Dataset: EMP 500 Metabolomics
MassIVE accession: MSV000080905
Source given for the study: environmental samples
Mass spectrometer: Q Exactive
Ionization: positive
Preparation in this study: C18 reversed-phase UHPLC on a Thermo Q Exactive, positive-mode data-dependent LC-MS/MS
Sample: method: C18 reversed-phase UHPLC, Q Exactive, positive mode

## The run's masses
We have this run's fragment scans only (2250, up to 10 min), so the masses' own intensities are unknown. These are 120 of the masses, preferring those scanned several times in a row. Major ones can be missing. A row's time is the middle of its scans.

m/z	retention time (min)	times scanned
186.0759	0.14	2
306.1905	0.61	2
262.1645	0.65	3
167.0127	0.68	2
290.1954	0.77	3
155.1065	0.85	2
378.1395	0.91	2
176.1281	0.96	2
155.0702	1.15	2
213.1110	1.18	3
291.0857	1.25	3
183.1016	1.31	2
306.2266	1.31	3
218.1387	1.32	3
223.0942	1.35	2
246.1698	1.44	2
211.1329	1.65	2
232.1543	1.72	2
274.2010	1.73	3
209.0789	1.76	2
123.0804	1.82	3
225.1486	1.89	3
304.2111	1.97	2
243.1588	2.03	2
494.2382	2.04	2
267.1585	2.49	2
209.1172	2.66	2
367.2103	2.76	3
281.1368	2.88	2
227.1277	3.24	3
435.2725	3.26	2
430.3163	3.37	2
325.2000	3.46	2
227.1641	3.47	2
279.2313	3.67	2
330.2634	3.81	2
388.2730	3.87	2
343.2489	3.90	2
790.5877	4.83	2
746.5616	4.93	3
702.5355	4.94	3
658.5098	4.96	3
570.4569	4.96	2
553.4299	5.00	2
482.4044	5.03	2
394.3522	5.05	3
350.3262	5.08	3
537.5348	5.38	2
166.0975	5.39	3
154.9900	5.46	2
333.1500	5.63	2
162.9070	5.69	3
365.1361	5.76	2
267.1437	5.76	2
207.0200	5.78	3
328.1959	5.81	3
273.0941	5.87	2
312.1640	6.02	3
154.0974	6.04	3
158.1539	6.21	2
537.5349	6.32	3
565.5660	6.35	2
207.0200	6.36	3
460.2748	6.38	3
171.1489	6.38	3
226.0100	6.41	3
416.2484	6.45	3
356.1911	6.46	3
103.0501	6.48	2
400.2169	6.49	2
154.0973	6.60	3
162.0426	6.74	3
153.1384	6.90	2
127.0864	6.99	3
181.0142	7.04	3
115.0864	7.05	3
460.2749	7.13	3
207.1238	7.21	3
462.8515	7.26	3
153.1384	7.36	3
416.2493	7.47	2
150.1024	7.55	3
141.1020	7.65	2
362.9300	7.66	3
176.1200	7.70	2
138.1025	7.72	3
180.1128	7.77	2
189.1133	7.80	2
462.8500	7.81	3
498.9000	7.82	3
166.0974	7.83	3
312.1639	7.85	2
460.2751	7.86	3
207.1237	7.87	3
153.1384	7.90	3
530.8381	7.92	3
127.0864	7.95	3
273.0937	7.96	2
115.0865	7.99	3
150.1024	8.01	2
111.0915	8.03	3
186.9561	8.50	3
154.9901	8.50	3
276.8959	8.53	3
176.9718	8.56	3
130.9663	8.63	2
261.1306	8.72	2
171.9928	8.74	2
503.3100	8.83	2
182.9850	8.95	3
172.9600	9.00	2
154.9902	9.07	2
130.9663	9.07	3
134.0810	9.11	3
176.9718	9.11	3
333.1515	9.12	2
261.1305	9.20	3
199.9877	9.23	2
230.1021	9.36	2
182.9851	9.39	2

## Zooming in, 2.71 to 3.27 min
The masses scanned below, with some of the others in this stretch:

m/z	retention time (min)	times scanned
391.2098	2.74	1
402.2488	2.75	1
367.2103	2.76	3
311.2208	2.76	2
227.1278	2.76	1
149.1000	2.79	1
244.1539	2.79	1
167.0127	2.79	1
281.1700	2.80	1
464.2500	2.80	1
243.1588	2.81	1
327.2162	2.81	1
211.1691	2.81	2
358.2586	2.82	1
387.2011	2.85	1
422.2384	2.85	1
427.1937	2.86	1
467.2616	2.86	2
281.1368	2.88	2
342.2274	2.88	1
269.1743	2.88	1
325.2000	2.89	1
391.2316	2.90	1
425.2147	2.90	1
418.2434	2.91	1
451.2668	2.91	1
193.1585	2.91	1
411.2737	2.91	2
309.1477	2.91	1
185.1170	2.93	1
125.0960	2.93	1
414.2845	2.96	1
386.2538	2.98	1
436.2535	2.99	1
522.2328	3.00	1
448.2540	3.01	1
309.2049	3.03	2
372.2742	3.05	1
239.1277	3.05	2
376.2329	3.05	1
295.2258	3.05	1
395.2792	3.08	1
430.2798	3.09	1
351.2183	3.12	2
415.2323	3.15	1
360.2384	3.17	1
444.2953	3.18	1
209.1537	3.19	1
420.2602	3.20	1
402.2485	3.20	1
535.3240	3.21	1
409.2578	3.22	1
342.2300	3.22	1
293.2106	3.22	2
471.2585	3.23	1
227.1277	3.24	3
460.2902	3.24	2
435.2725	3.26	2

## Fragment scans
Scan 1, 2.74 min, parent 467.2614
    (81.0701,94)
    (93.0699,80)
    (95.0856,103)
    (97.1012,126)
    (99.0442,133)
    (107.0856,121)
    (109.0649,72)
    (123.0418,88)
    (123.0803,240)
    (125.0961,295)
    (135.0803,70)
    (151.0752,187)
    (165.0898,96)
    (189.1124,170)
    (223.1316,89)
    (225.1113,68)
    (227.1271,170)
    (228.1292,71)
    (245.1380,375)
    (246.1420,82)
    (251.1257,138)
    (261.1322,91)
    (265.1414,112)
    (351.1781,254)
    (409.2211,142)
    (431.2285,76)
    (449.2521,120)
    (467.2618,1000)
C23H40NaO8+; most likely C23H40O8 as [M+Na]+. No structure assigned. This scan alone may not settle the call.
Peaks: 467.2618 = precursor; 449.2521 = C23H38NaO7+ (loss of H2O); 351.1781 = C17H28NaO6+ (loss of C6H12O2); 265.1414 = C13H22NaO4+; 251.1257 = C12H20NaO4+; 245.1380 = C12H21O5+; 227.1271 = C12H19O4+; 225.1113 = C12H17O4+; 189.1124 = C9H17O4+; 151.0752 = C9H11O2+; 135.0803 = C9H11O+; 125.0961 = C8H13O+; 123.0803 = C8H11O+; 123.0418 = C5H8NaO2+; 109.0649 = C7H9O+; 107.0856 = C8H11+; 99.0442 = C5H7O2+; 97.1012 = C7H13+; 95.0856 = C7H11+; 93.0699 = C7H9+; 81.0701 = C6H9+

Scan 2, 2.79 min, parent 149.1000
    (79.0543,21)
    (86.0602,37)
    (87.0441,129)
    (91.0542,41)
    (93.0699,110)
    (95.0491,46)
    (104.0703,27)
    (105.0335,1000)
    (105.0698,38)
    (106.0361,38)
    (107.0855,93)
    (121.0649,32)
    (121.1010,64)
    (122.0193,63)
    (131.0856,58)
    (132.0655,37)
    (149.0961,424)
Not annotated.

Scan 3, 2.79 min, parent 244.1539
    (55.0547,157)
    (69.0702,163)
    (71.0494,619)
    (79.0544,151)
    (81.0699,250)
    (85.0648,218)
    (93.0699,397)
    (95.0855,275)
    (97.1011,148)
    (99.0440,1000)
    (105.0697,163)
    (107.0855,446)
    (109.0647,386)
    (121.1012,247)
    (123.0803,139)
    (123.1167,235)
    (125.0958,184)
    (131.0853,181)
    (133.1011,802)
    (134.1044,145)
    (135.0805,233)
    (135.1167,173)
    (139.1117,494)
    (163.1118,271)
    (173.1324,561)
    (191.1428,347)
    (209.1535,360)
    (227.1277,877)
C12H22NO4+; most likely C12H18O4 as [M+NH4]+. No structure assigned.
Peaks: 227.1277 = C12H19O4+ (loss of NH3); 163.1118 = C11H15O+; 139.1117 = C9H15O+ (loss of C3H7NO3); 135.1167 = C10H15+ (loss of C2H7NO4); 135.0805 = C9H11O+; 133.1011 = C10H13+; 131.0853 = C10H11+; 125.0958 = C8H13O+ (loss of C4H9NO3); 123.1167 = C9H15+ (loss of C3H7NO4); 123.0803 = C8H11O+ (loss of C4H11NO3); 121.1012 = C9H13+ (loss of C3H9NO4); 109.0647 = C7H9O+ (loss of C5H13NO3); 107.0855 = C8H11+ (loss of C4H11NO4); 105.0697 = C8H9+; 99.0440 = C5H7O2+ (loss of C7H15NO2); 97.1011 = C7H13+ (loss of C5H9NO4); 95.0855 = C7H11+ (loss of C5H11NO4); 93.0699 = C7H9+ (loss of C5H13NO4); 85.0648 = C5H9O+ (loss of C7H13NO3); 81.0699 = C6H9+ (loss of C6H13NO4); 79.0544 = C6H7+ (loss of C6H15NO4); 71.0494 = C4H7O+ (loss of C8H15NO3); 69.0702 = C5H9+ (loss of C7H13NO4); 55.0547 = C4H7+ (loss of C8H15NO4)

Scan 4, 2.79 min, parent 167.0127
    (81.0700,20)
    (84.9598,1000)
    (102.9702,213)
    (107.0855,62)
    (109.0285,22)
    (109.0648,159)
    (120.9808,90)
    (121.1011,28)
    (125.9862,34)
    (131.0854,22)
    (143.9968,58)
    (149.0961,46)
Likely calcium adduct ion: CaC5H7N2O2+.

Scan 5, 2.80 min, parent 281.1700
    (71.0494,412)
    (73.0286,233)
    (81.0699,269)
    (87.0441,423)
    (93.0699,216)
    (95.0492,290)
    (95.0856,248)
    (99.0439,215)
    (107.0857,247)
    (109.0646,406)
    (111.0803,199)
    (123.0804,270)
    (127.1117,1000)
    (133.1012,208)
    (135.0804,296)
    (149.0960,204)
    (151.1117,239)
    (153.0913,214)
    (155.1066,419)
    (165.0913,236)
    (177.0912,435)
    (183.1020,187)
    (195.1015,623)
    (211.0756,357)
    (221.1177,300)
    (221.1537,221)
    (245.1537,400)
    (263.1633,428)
By mass alone: 151.1117 C10H15O+, 149.0960 C10H13O+, 135.0804 C9H11O+, 133.1012 C10H13+, 127.1117 C8H15O+, 123.0804 C8H11O+, 111.0803 C7H11O+, 107.0857 C8H11+, 95.0856 C7H11+, 95.0492 C6H7O+, 93.0699 C7H9+, 87.0441 C4H7O2+, 81.0699 C6H9+, 73.0286 C3H5O2+, 71.0494 C4H7O+.

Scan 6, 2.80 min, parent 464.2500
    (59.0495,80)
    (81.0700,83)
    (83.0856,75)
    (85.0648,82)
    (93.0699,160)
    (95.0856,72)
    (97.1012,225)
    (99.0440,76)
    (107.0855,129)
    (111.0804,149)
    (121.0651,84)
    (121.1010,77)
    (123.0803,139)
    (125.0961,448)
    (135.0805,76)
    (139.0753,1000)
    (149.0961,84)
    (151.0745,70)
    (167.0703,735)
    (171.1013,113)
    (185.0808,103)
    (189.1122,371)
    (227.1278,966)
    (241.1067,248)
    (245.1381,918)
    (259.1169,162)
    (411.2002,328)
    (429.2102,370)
Ion formula probably C21H38NO10+.
Peaks: 429.2102 = C21H33O9+ (loss of H2O + NH3); 411.2002 = C21H31O8+ (loss of 2 H2O + NH3); 259.1169 = C12H19O6+; 245.1381 = C12H21O5+; 241.1067 = C12H17O5+; 227.1278 = C12H19O4+; 189.1122 = C9H17O4+; 185.0808 = C9H13O4+; 171.1013 = C9H15O3+; 167.0703 = C9H11O3+; 151.0745 = C9H11O2+; 149.0961 = C10H13O+; 139.0753 = C8H11O2+; 135.0805 = C9H11O+; 125.0961 = C8H13O+; 123.0803 = C8H11O+; 121.1010 = C9H13+; 121.0651 = C8H9O+; 111.0804 = C7H11O+; 107.0855 = C8H11+; 99.0440 = C5H7O2+; 97.1012 = C7H13+; 95.0856 = C7H11+; 93.0699 = C7H9+; 85.0648 = C5H9O+; 83.0856 = C6H11+; 81.0700 = C6H9+; 59.0495 = C3H7O+

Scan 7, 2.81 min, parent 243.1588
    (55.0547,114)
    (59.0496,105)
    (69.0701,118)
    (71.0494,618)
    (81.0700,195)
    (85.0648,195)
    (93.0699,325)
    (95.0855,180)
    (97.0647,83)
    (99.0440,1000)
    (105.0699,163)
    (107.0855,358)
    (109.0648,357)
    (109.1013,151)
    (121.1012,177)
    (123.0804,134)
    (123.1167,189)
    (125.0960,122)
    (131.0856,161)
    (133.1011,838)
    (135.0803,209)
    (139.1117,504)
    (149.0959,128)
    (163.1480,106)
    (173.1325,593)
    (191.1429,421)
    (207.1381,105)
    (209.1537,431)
C13H23O4+; most likely C13H22O4 as [M+H]+. No structure assigned.
Peaks: 207.1381 = C13H19O2+ (loss of 2 H2O); 163.1480 = C12H19+ (loss of CH4O4); 149.0959 = C10H13O+; 139.1117 = C9H15O+ (loss of C4H8O3); 133.1011 = C10H13+; 131.0856 = C10H11+; 125.0960 = C8H13O+ (loss of C5H10O3); 123.1167 = C9H15+ (loss of C4H8O4); 123.0804 = C8H11O+ (loss of C5H12O3); 121.1012 = C9H13+ (loss of C4H10O4); 109.1013 = C8H13+ (loss of C5H10O4); 109.0648 = C7H9O+ (loss of C6H14O3); 107.0855 = C8H11+ (loss of C5H12O4); 105.0699 = C8H9+; 99.0440 = C5H7O2+ (loss of C8H16O2); 97.0647 = C6H9O+ (loss of C7H14O3); 95.0855 = C7H11+ (loss of C6H12O4); 93.0699 = C7H9+ (loss of C6H14O4); 85.0648 = C5H9O+ (loss of C8H14O3); 81.0700 = C6H9+ (loss of C7H14O4); 71.0494 = C4H7O+ (loss of C9H16O3); 69.0701 = C5H9+ (loss of C8H14O4); 59.0496 = C3H7O+ (loss of C10H16O3); 55.0547 = C4H7+ (loss of C9H16O4)

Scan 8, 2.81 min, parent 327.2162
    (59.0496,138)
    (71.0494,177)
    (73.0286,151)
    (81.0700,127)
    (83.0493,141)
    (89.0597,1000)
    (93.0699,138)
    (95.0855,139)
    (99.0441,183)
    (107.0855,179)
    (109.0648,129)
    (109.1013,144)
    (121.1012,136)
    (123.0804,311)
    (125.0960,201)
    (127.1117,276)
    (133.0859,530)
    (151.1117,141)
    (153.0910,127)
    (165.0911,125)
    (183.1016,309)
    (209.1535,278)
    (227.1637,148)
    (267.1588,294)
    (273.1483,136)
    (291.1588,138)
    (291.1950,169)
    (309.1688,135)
Ion formula probably C18H31O5+.
Peaks: 291.1950 = C18H27O3+ (loss of 2 H2O); 267.1588 = C15H23O4+ (loss of C3H8O); 227.1637 = C13H23O3+ (loss of C5H8O2); 209.1535 = C13H21O2+ (loss of C5H10O3); 183.1016 = C10H15O3+ (loss of C8H16O2); 165.0911 = C10H13O2+ (loss of C8H18O3); 153.0910 = C9H13O2+ (loss of C9H18O3); 151.1117 = C10H15O+ (loss of C8H16O4); 127.1117 = C8H15O+; 125.0960 = C8H13O+; 123.0804 = C8H11O+; 121.1012 = C9H13+; 109.1013 = C8H13+; 109.0648 = C7H9O+; 107.0855 = C8H11+; 99.0441 = C5H7O2+; 95.0855 = C7H11+; 93.0699 = C7H9+; 83.0493 = C5H7O+; 81.0700 = C6H9+; 73.0286 = C3H5O2+; 71.0494 = C4H7O+; 59.0496 = C3H7O+
Structure candidates, most likely first: Antibiotic A 121, C=CC(C)(C)C1(C)OC=CC1(C)CC(=O)C(O)C(OC)C(C)O as [M+H]+ (14%); delta14-10-PhytoF, CCC(O)C=CC1OC(C(O)CCCCCCCC(=O)O)CC1O as [M+H-H2O]+ (7%); something else (79%)

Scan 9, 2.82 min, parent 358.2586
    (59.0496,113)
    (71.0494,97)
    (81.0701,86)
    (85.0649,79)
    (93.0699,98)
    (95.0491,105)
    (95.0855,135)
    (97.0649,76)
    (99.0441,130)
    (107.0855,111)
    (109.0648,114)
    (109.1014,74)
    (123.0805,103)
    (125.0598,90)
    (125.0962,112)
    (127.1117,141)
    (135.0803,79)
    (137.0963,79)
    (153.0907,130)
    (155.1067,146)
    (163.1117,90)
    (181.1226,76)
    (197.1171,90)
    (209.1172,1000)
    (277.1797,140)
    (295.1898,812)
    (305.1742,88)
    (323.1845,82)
Ion formula probably C19H36NO5+.
Peaks: 295.1898 = C17H27O4+; 277.1797 = C17H25O3+; 197.1171 = C11H17O3+ (loss of C8H19NO2); 181.1226 = C11H17O2+ (loss of C8H19NO3); 163.1117 = C11H15O+; 155.1067 = C9H15O2+; 153.0907 = C9H13O2+; 137.0963 = C9H13O+; 135.0803 = C9H11O+; 127.1117 = C8H15O+; 125.0962 = C8H13O+; 125.0598 = C7H9O2+; 123.0805 = C8H11O+; 109.1014 = C8H13+; 109.0648 = C7H9O+; 107.0855 = C8H11+; 99.0441 = C5H7O2+; 97.0649 = C6H9O+; 95.0855 = C7H11+; 95.0491 = C6H7O+; 93.0699 = C7H9+; 85.0649 = C5H9O+; 81.0701 = C6H9+; 71.0494 = C4H7O+; 59.0496 = C3H7O+

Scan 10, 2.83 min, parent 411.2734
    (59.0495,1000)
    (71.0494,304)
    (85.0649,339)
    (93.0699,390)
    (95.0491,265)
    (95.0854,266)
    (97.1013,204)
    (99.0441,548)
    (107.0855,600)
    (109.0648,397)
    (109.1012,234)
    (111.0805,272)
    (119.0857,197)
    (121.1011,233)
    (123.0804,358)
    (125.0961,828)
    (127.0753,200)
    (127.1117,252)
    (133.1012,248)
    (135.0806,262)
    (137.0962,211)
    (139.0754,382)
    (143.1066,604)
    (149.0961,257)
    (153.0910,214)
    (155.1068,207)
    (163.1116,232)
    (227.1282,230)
C23H39O6+; most likely C23H38O6 as [M+H]+. No structure assigned.
Peaks: 227.1282 = C12H19O4+ (loss of C11H20O2); 163.1116 = C11H15O+; 155.1068 = C9H15O2+; 153.0910 = C9H13O2+; 149.0961 = C10H13O+; 143.1066 = C8H15O2+; 139.0754 = C8H11O2+; 137.0962 = C9H13O+; 135.0806 = C9H11O+; 133.1012 = C10H13+; 127.1117 = C8H15O+; 127.0753 = C7H11O2+; 125.0961 = C8H13O+; 123.0804 = C8H11O+; 121.1011 = C9H13+; 119.0857 = C9H11+; 111.0805 = C7H11O+; 109.1012 = C8H13+; 109.0648 = C7H9O+; 107.0855 = C8H11+; 99.0441 = C5H7O2+; 97.1013 = C7H13+; 95.0854 = C7H11+; 95.0491 = C6H7O+; 93.0699 = C7H9+; 85.0649 = C5H9O+; 71.0494 = C4H7O+; 59.0495 = C3H7O+

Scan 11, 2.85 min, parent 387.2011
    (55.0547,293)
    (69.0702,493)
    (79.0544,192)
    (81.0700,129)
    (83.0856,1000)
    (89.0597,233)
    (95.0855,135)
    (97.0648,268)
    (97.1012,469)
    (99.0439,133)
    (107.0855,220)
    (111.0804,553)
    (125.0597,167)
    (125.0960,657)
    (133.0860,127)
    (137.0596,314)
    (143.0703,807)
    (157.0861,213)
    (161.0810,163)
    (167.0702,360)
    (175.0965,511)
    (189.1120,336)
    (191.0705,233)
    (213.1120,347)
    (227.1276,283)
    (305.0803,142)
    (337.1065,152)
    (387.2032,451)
C19H31O8+; most likely C19H30O8 as [M+H]+. No structure assigned.
Peaks: 387.2032 = precursor; 227.1276 = C12H19O4+ (loss of C7H12O4); 213.1120 = C11H17O4+ (loss of C8H14O4); 191.0705 = C11H11O3+; 189.1120 = C9H17O4+ (loss of C10H14O4); 175.0965 = C8H15O4+; 167.0702 = C9H11O3+; 161.0810 = C7H13O4+; 157.0861 = C8H13O3+; 143.0703 = C7H11O3+; 137.0596 = C8H9O2+; 133.0860 = C6H13O3+; 125.0960 = C8H13O+; 125.0597 = C7H9O2+; 111.0804 = C7H11O+; 107.0855 = C8H11+; 99.0439 = C5H7O2+; 97.1012 = C7H13+; 97.0648 = C6H9O+; 95.0855 = C7H11+; 89.0597 = C4H9O2+; 83.0856 = C6H11+; 81.0700 = C6H9+; 79.0544 = C6H7+; 69.0702 = C5H9+; 55.0547 = C4H7+

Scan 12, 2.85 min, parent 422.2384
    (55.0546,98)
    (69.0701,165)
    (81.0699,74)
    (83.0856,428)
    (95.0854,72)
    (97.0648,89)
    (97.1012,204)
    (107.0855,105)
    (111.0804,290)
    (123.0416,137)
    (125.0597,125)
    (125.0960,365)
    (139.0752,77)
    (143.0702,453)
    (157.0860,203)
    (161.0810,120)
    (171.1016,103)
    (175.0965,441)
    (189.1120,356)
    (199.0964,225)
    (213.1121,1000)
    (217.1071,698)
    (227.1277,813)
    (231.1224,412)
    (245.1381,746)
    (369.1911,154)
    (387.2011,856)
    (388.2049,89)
Ion formula probably C19H36NO9+.
Peaks: 387.2011 = C19H31O8+ (loss of H2O + NH3); 369.1911 = C19H29O7+ (loss of 2 H2O + NH3); 245.1381 = C12H21O5+ (loss of C7H15NO4); 231.1224 = C11H19O5+ (loss of C8H17NO4); 227.1277 = C12H19O4+ (loss of C7H17NO5); 217.1071 = C10H17O5+; 213.1121 = C11H17O4+; 199.0964 = C10H15O4+; 189.1120 = C9H17O4+; 175.0965 = C8H15O4+; 171.1016 = C9H15O3+; 161.0810 = C7H13O4+; 157.0860 = C8H13O3+; 143.0702 = C7H11O3+; 139.0752 = C8H11O2+; 125.0960 = C8H13O+; 125.0597 = C7H9O2+; 111.0804 = C7H11O+; 107.0855 = C8H11+; 97.1012 = C7H13+; 97.0648 = C6H9O+; 95.0854 = C7H11+; 83.0856 = C6H11+; 81.0699 = C6H9+; 69.0701 = C5H9+; 55.0546 = C4H7+

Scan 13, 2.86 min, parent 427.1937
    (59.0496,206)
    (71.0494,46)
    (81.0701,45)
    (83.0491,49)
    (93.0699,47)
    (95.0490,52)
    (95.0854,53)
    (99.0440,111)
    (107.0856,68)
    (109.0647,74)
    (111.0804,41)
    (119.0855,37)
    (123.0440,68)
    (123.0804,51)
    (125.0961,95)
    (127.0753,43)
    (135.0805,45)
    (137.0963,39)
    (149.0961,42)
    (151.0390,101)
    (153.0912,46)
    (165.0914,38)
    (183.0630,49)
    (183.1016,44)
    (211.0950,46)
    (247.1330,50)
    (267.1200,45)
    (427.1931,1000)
Ion formula probably C19H32NaO9+. This scan alone may not settle the call.
Peaks: 427.1931 = precursor; 267.1200 = C12H20NaO5+ (loss of C7H12O4); 211.0950 = C9H16NaO4+; 183.1016 = C10H15O3+; 183.0630 = C7H12NaO4+; 165.0914 = C10H13O2+; 153.0912 = C9H13O2+; 151.0390 = C8H7O3+; 149.0961 = C10H13O+; 137.0963 = C9H13O+; 135.0805 = C9H11O+; 127.0753 = C7H11O2+; 125.0961 = C8H13O+; 123.0804 = C8H11O+; 123.0440 = C7H7O2+; 119.0855 = C9H11+; 111.0804 = C7H11O+; 109.0647 = C7H9O+; 107.0856 = C8H11+; 99.0440 = C5H7O2+; 95.0854 = C7H11+; 95.0490 = C6H7O+; 93.0699 = C7H9+; 83.0491 = C5H7O+; 81.0701 = C6H9+; 71.0494 = C4H7O+; 59.0496 = C3H7O+

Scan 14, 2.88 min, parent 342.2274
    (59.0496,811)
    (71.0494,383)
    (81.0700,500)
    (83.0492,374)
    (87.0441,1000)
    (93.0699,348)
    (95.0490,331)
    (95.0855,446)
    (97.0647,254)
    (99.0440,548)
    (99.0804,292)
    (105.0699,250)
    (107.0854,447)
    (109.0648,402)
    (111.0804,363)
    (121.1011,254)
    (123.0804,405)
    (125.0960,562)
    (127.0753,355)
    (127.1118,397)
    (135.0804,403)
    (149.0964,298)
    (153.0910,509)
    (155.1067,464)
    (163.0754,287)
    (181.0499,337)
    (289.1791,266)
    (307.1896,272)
Ion formula probably C18H32NO5+. This spectrum alone may not be enough to confirm it.
Peaks: 307.1896 = C18H27O4+ (loss of H2O + NH3); 289.1791 = C18H25O3+ (loss of 2 H2O + NH3); 181.0499 = C9H9O4+; 163.0754 = C10H11O2+; 155.1067 = C9H15O2+ (loss of C9H17NO3); 153.0910 = C9H13O2+ (loss of C9H19NO3); 149.0964 = C10H13O+ (loss of C8H19NO4); 135.0804 = C9H11O+; 127.1118 = C8H15O+; 127.0753 = C7H11O2+; 125.0960 = C8H13O+; 123.0804 = C8H11O+; 121.1011 = C9H13+; 111.0804 = C7H11O+; 109.0648 = C7H9O+; 107.0854 = C8H11+; 105.0699 = C8H9+; 99.0804 = C6H11O+; 99.0440 = C5H7O2+; 97.0647 = C6H9O+; 95.0855 = C7H11+; 95.0490 = C6H7O+; 93.0699 = C7H9+; 87.0441 = C4H7O2+; 83.0492 = C5H7O+; 81.0700 = C6H9+; 71.0494 = C4H7O+; 59.0496 = C3H7O+

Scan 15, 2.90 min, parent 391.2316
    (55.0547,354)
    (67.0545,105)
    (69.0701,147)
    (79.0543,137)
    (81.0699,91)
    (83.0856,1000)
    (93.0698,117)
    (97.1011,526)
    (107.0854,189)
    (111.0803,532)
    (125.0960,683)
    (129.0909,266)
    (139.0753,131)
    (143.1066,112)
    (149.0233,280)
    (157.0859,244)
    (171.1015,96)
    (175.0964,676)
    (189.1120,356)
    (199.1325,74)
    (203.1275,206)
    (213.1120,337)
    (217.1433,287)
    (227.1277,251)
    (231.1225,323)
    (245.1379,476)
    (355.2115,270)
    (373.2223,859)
Ion formula probably C19H35O8+.
Peaks: 373.2223 = C19H33O7+ (loss of H2O); 355.2115 = C19H31O6+ (loss of 2 H2O); 245.1379 = C12H21O5+ (loss of C7H14O3); 231.1225 = C11H19O5+ (loss of C8H16O3); 227.1277 = C12H19O4+ (loss of C7H16O4); 217.1433 = C11H21O4+ (loss of C8H14O4); 213.1120 = C11H17O4+ (loss of C8H18O4); 203.1275 = C10H19O4+ (loss of C9H16O4); 199.1325 = C11H19O3+ (loss of C8H16O5); 189.1120 = C9H17O4+; 175.0964 = C8H15O4+; 171.1015 = C9H15O3+; 157.0859 = C8H13O3+; 149.0233 = C8H5O3+; 143.1066 = C8H15O2+; 139.0753 = C8H11O2+; 129.0909 = C7H13O2+; 125.0960 = C8H13O+; 111.0803 = C7H11O+; 107.0854 = C8H11+; 97.1011 = C7H13+; 93.0698 = C7H9+; 83.0856 = C6H11+; 81.0699 = C6H9+; 79.0543 = C6H7+; 69.0701 = C5H9+; 67.0545 = C5H7+; 55.0547 = C4H7+

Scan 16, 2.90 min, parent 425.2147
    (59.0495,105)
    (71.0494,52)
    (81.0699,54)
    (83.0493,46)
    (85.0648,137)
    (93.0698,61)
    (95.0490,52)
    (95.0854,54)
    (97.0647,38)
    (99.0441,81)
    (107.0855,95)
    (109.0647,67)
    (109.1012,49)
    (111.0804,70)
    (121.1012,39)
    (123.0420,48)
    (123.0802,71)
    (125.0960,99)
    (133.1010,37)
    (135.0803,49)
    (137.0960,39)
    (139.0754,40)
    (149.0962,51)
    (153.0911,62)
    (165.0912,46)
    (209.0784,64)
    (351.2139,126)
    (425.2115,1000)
Formula candidates: C20H34NaO8+, score 0.21. Mass differences fit C2H2O3 to 351.2139. By mass alone: 149.0962 C10H13O+, 137.0960 C9H13O+, 135.0803 C9H11O+, 133.1010 C10H13+, 125.0960 C8H13O+, 121.1012 C9H13+, 111.0804 C7H11O+, 109.1012 C8H13+, 109.0647 C7H9O+, 107.0855 C8H11+, 99.0441 C5H7O2+, 97.0647 C6H9O+, 95.0854 C7H11+, 93.0698 C7H9+, 85.0648 C5H9O+, 83.0493 C5H7O+, 81.0699 C6H9+, 71.0494 C4H7O+, 59.0495 C3H7O+.

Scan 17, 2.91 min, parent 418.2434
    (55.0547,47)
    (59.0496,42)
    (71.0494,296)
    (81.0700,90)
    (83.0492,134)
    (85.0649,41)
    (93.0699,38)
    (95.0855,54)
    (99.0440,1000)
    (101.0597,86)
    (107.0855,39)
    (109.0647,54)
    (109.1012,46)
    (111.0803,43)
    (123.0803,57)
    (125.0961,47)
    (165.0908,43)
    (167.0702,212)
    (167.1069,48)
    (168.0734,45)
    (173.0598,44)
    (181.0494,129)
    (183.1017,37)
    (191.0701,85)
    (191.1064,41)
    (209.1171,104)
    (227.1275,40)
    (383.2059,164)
C20H36NO8+; most likely C20H32O8 as [M+NH4]+. No structure assigned.
Peaks: 383.2059 = C20H31O7+ (loss of H2O + NH3); 209.1171 = C12H17O3+; 191.1064 = C12H15O2+; 191.0701 = C11H11O3+; 181.0494 = C9H9O4+; 173.0598 = C11H9O2+; 167.1069 = C10H15O2+; 167.0702 = C9H11O3+; 165.0908 = C10H13O2+; 125.0961 = C8H13O+; 123.0803 = C8H11O+; 111.0803 = C7H11O+; 109.1012 = C8H13+; 109.0647 = C7H9O+; 101.0597 = C5H9O2+; 99.0440 = C5H7O2+; 95.0855 = C7H11+; 85.0649 = C5H9O+; 83.0492 = C5H7O+; 81.0700 = C6H9+; 71.0494 = C4H7O+; 59.0496 = C3H7O+; 55.0547 = C4H7+

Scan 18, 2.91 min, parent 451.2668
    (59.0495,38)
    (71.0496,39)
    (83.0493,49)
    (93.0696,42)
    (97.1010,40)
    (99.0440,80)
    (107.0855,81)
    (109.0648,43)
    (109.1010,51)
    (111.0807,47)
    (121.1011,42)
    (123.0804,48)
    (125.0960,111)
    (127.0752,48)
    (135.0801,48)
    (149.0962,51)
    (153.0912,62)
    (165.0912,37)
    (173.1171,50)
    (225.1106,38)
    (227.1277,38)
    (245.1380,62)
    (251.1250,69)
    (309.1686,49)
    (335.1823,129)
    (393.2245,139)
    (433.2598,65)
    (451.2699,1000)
Formula candidates: C23H40NaO7+, score 0.50. The first would be C23H40O7 as [M+Na]+. Under C23H40NaO7+: assigned ions: 393.2245 C20H34NaO6+, 335.1823 C17H28NaO5+, 251.1250 C12H20NaO4+, 245.1380 C12H21O5+, 227.1277 C12H19O4+, 225.1106 C10H18NaO4+, 173.1171 C9H17O3+, 165.0912 C10H13O2+, 153.0912 C9H13O2+, 149.0962 C10H13O+, 135.0801 C9H11O+, 127.0752 C7H11O2+, 125.0960 C8H13O+, 123.0804 C8H11O+, 121.1011 C9H13+, 111.0807 C7H11O+, 109.1010 C8H13+, 109.0648 C7H9O+, 107.0855 C8H11+, 99.0440 C5H7O2+, 97.1010 C7H13+, 93.0696 C7H9+, 83.0493 C5H7O+, 71.0496 C4H7O+, 59.0495 C3H7O+.

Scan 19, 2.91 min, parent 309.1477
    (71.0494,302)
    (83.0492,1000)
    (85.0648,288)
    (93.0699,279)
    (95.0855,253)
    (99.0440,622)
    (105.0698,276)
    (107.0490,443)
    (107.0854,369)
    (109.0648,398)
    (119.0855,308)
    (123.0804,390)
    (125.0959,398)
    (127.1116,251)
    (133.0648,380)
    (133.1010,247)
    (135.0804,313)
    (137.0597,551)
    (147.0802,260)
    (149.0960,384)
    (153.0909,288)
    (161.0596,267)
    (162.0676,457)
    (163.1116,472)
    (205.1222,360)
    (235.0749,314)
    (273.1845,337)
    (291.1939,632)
By mass alone: 163.1116 C11H15O+, 149.0960 C10H13O+, 135.0804 C9H11O+, 133.1010 C10H13+, 123.0804 C8H11O+, 119.0855 C9H11+, 109.0648 C7H9O+, 107.0854 C8H11+, 107.0490 C7H7O+, 105.0698 C8H9+, 99.0440 C5H7O2+, 95.0855 C7H11+, 93.0699 C7H9+, 85.0648 C5H9O+, 83.0492 C5H7O+, 71.0494 C4H7O+.

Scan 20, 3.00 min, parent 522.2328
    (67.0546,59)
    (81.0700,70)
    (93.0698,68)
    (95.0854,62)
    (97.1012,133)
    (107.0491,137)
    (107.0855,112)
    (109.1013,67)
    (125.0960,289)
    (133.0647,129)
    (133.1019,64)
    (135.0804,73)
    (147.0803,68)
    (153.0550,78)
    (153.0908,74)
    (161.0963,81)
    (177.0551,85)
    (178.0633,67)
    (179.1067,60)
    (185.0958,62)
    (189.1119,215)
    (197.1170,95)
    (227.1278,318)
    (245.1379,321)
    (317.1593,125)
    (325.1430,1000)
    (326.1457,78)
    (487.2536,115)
Ion formula probably C26H36NO10+.
Peaks: 325.1430 = C20H21O4+ (loss of C6H15NO6); 317.1593 = C15H25O7+; 245.1379 = C12H21O5+; 227.1278 = C12H19O4+; 197.1170 = C11H17O3+; 189.1119 = C9H17O4+; 185.0958 = C13H13O+; 179.1067 = C11H15O2+; 177.0551 = C10H9O3+; 161.0963 = C11H13O+; 153.0908 = C9H13O2+; 153.0550 = C8H9O3+; 147.0803 = C10H11O+; 135.0804 = C9H11O+; 133.1019 = C10H13+; 133.0647 = C9H9O+; 125.0960 = C8H13O+; 109.1013 = C8H13+; 107.0855 = C8H11+; 107.0491 = C7H7O+; 97.1012 = C7H13+; 95.0854 = C7H11+; 93.0698 = C7H9+; 81.0700 = C6H9+; 67.0546 = C5H7+

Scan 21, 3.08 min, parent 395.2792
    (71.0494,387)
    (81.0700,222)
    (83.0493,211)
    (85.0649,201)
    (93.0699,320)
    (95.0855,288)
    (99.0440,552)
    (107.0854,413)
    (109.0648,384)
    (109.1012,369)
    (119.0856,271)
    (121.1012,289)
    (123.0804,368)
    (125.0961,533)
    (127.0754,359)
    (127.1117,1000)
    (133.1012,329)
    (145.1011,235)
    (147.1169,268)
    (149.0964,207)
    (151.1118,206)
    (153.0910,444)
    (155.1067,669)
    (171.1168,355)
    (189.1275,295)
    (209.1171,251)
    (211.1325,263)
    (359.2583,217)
C23H39O5+; most likely C23H38O5 as [M+H]+. No structure assigned.
Peaks: 359.2583 = C23H35O3+ (loss of 2 H2O); 211.1325 = C12H19O3+ (loss of C11H20O2); 209.1171 = C12H17O3+ (loss of C11H22O2); 189.1275 = C13H17O+; 171.1168 = C13H15+; 155.1067 = C9H15O2+; 153.0910 = C9H13O2+; 151.1118 = C10H15O+; 149.0964 = C10H13O+; 147.1169 = C11H15+; 145.1011 = C11H13+; 133.1012 = C10H13+; 127.1117 = C8H15O+; 127.0754 = C7H11O2+; 125.0961 = C8H13O+; 123.0804 = C8H11O+; 121.1012 = C9H13+; 119.0856 = C9H11+; 109.1012 = C8H13+; 109.0648 = C7H9O+; 107.0854 = C8H11+; 99.0440 = C5H7O2+; 95.0855 = C7H11+; 93.0699 = C7H9+; 85.0649 = C5H9O+; 83.0493 = C5H7O+; 81.0700 = C6H9+; 71.0494 = C4H7O+

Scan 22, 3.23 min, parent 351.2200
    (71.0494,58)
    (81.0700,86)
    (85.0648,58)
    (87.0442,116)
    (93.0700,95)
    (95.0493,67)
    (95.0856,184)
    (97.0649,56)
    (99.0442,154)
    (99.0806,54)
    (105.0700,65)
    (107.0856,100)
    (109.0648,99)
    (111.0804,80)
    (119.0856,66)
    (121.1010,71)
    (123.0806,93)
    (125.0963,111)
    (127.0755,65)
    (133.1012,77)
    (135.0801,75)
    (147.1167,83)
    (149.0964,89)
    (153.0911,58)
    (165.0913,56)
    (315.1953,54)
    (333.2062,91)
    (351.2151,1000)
Formula candidates: C17H35O5S+, score 0.87. The first would be C17H34O5S as [M+H]+. Under C17H35O5S+: peaks explained: 165.0913 C10H13O2+, 153.0911 C9H13O2+, 149.0964 C10H13O+, 147.1167 C11H15+, 135.0801 C9H11O+, 133.1012 C10H13+, 127.0755 C7H11O2+, 125.0963 C8H13O+, 123.0806 C8H11O+, 121.1010 C9H13+, 119.0856 C9H11+, 111.0804 C7H11O+, 109.0648 C7H9O+, 107.0856 C8H11+, 105.0700 C8H9+, 99.0806 C6H11O+, 99.0442 C5H7O2+, 97.0649 C6H9O+, 95.0856 C7H11+, 95.0493 C6H7O+, 93.0700 C7H9+, 87.0442 C4H7O2+, 85.0648 C5H9O+, 81.0700 C6H9+, 71.0494 C4H7O+.

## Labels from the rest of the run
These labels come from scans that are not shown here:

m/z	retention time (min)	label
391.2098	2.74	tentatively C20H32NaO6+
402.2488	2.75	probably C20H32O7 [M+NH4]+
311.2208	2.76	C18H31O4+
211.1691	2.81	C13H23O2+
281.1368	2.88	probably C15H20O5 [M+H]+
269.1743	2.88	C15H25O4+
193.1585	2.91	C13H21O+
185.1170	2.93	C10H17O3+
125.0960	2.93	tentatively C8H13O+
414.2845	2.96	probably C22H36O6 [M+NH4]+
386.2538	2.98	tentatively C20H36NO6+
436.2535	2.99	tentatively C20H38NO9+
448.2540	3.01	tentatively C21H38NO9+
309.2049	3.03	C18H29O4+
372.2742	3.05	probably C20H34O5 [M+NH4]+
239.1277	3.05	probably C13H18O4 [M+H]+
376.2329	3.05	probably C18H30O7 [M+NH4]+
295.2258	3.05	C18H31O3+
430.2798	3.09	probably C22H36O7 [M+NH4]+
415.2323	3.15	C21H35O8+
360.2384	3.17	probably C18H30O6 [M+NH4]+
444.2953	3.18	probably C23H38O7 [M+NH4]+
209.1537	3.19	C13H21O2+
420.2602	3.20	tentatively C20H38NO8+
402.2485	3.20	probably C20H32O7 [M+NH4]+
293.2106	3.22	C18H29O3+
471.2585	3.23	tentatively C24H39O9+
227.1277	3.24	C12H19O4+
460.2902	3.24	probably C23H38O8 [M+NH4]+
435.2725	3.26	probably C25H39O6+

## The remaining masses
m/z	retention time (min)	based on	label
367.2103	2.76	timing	probably [M+H-H2O]+ of the molecule that gives 402.2488 (C20H32O7)
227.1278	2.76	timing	probably [M+H]+ of the molecule that gives 244.1539 (C12H18O4)
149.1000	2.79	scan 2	not assigned
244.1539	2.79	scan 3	probably C12H18O4 [M+NH4]+
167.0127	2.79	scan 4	probably a calcium adduct ion
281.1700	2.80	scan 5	not assigned
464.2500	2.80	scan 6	tentatively C21H38NO10+
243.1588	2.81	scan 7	probably C13H22O4 [M+H]+
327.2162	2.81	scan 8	tentatively C18H31O5+
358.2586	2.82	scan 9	tentatively C19H36NO5+
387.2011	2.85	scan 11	probably C19H30O8 [M+H]+
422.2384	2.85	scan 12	tentatively C19H36NO9+
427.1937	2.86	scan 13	tentatively C19H32NaO9+
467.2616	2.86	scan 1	probably C23H40O8 [M+Na]+
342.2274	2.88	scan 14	tentatively C18H32NO5+
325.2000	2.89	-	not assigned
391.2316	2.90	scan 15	tentatively C19H35O8+
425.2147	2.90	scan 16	not assigned
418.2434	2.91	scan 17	probably C20H32O8 [M+NH4]+
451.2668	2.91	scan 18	not assigned
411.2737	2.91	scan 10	probably C23H38O6 [M+H]+
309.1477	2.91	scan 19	not assigned
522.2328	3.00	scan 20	tentatively C26H36NO10+
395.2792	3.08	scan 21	probably C23H38O5 [M+H]+
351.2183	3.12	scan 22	not assigned
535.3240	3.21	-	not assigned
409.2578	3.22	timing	probably [M+H-H2O]+ of the molecule that gives 444.2953 (C23H38O7)
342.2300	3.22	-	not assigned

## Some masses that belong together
- At 2.75 min, 2 masses probably come from one molecule, C20H32O7: 402.2488 [M+NH4]+ and 367.2103 [M+H-H2O]+.
- At 2.79 min, 2 masses probably come from one molecule, C12H18O4: 244.1539 [M+NH4]+ and 227.1278 [M+H]+.
- At 3.18 min, 2 masses probably come from one molecule, C23H38O7: 444.2953 [M+NH4]+ and 409.2578 [M+H-H2O]+.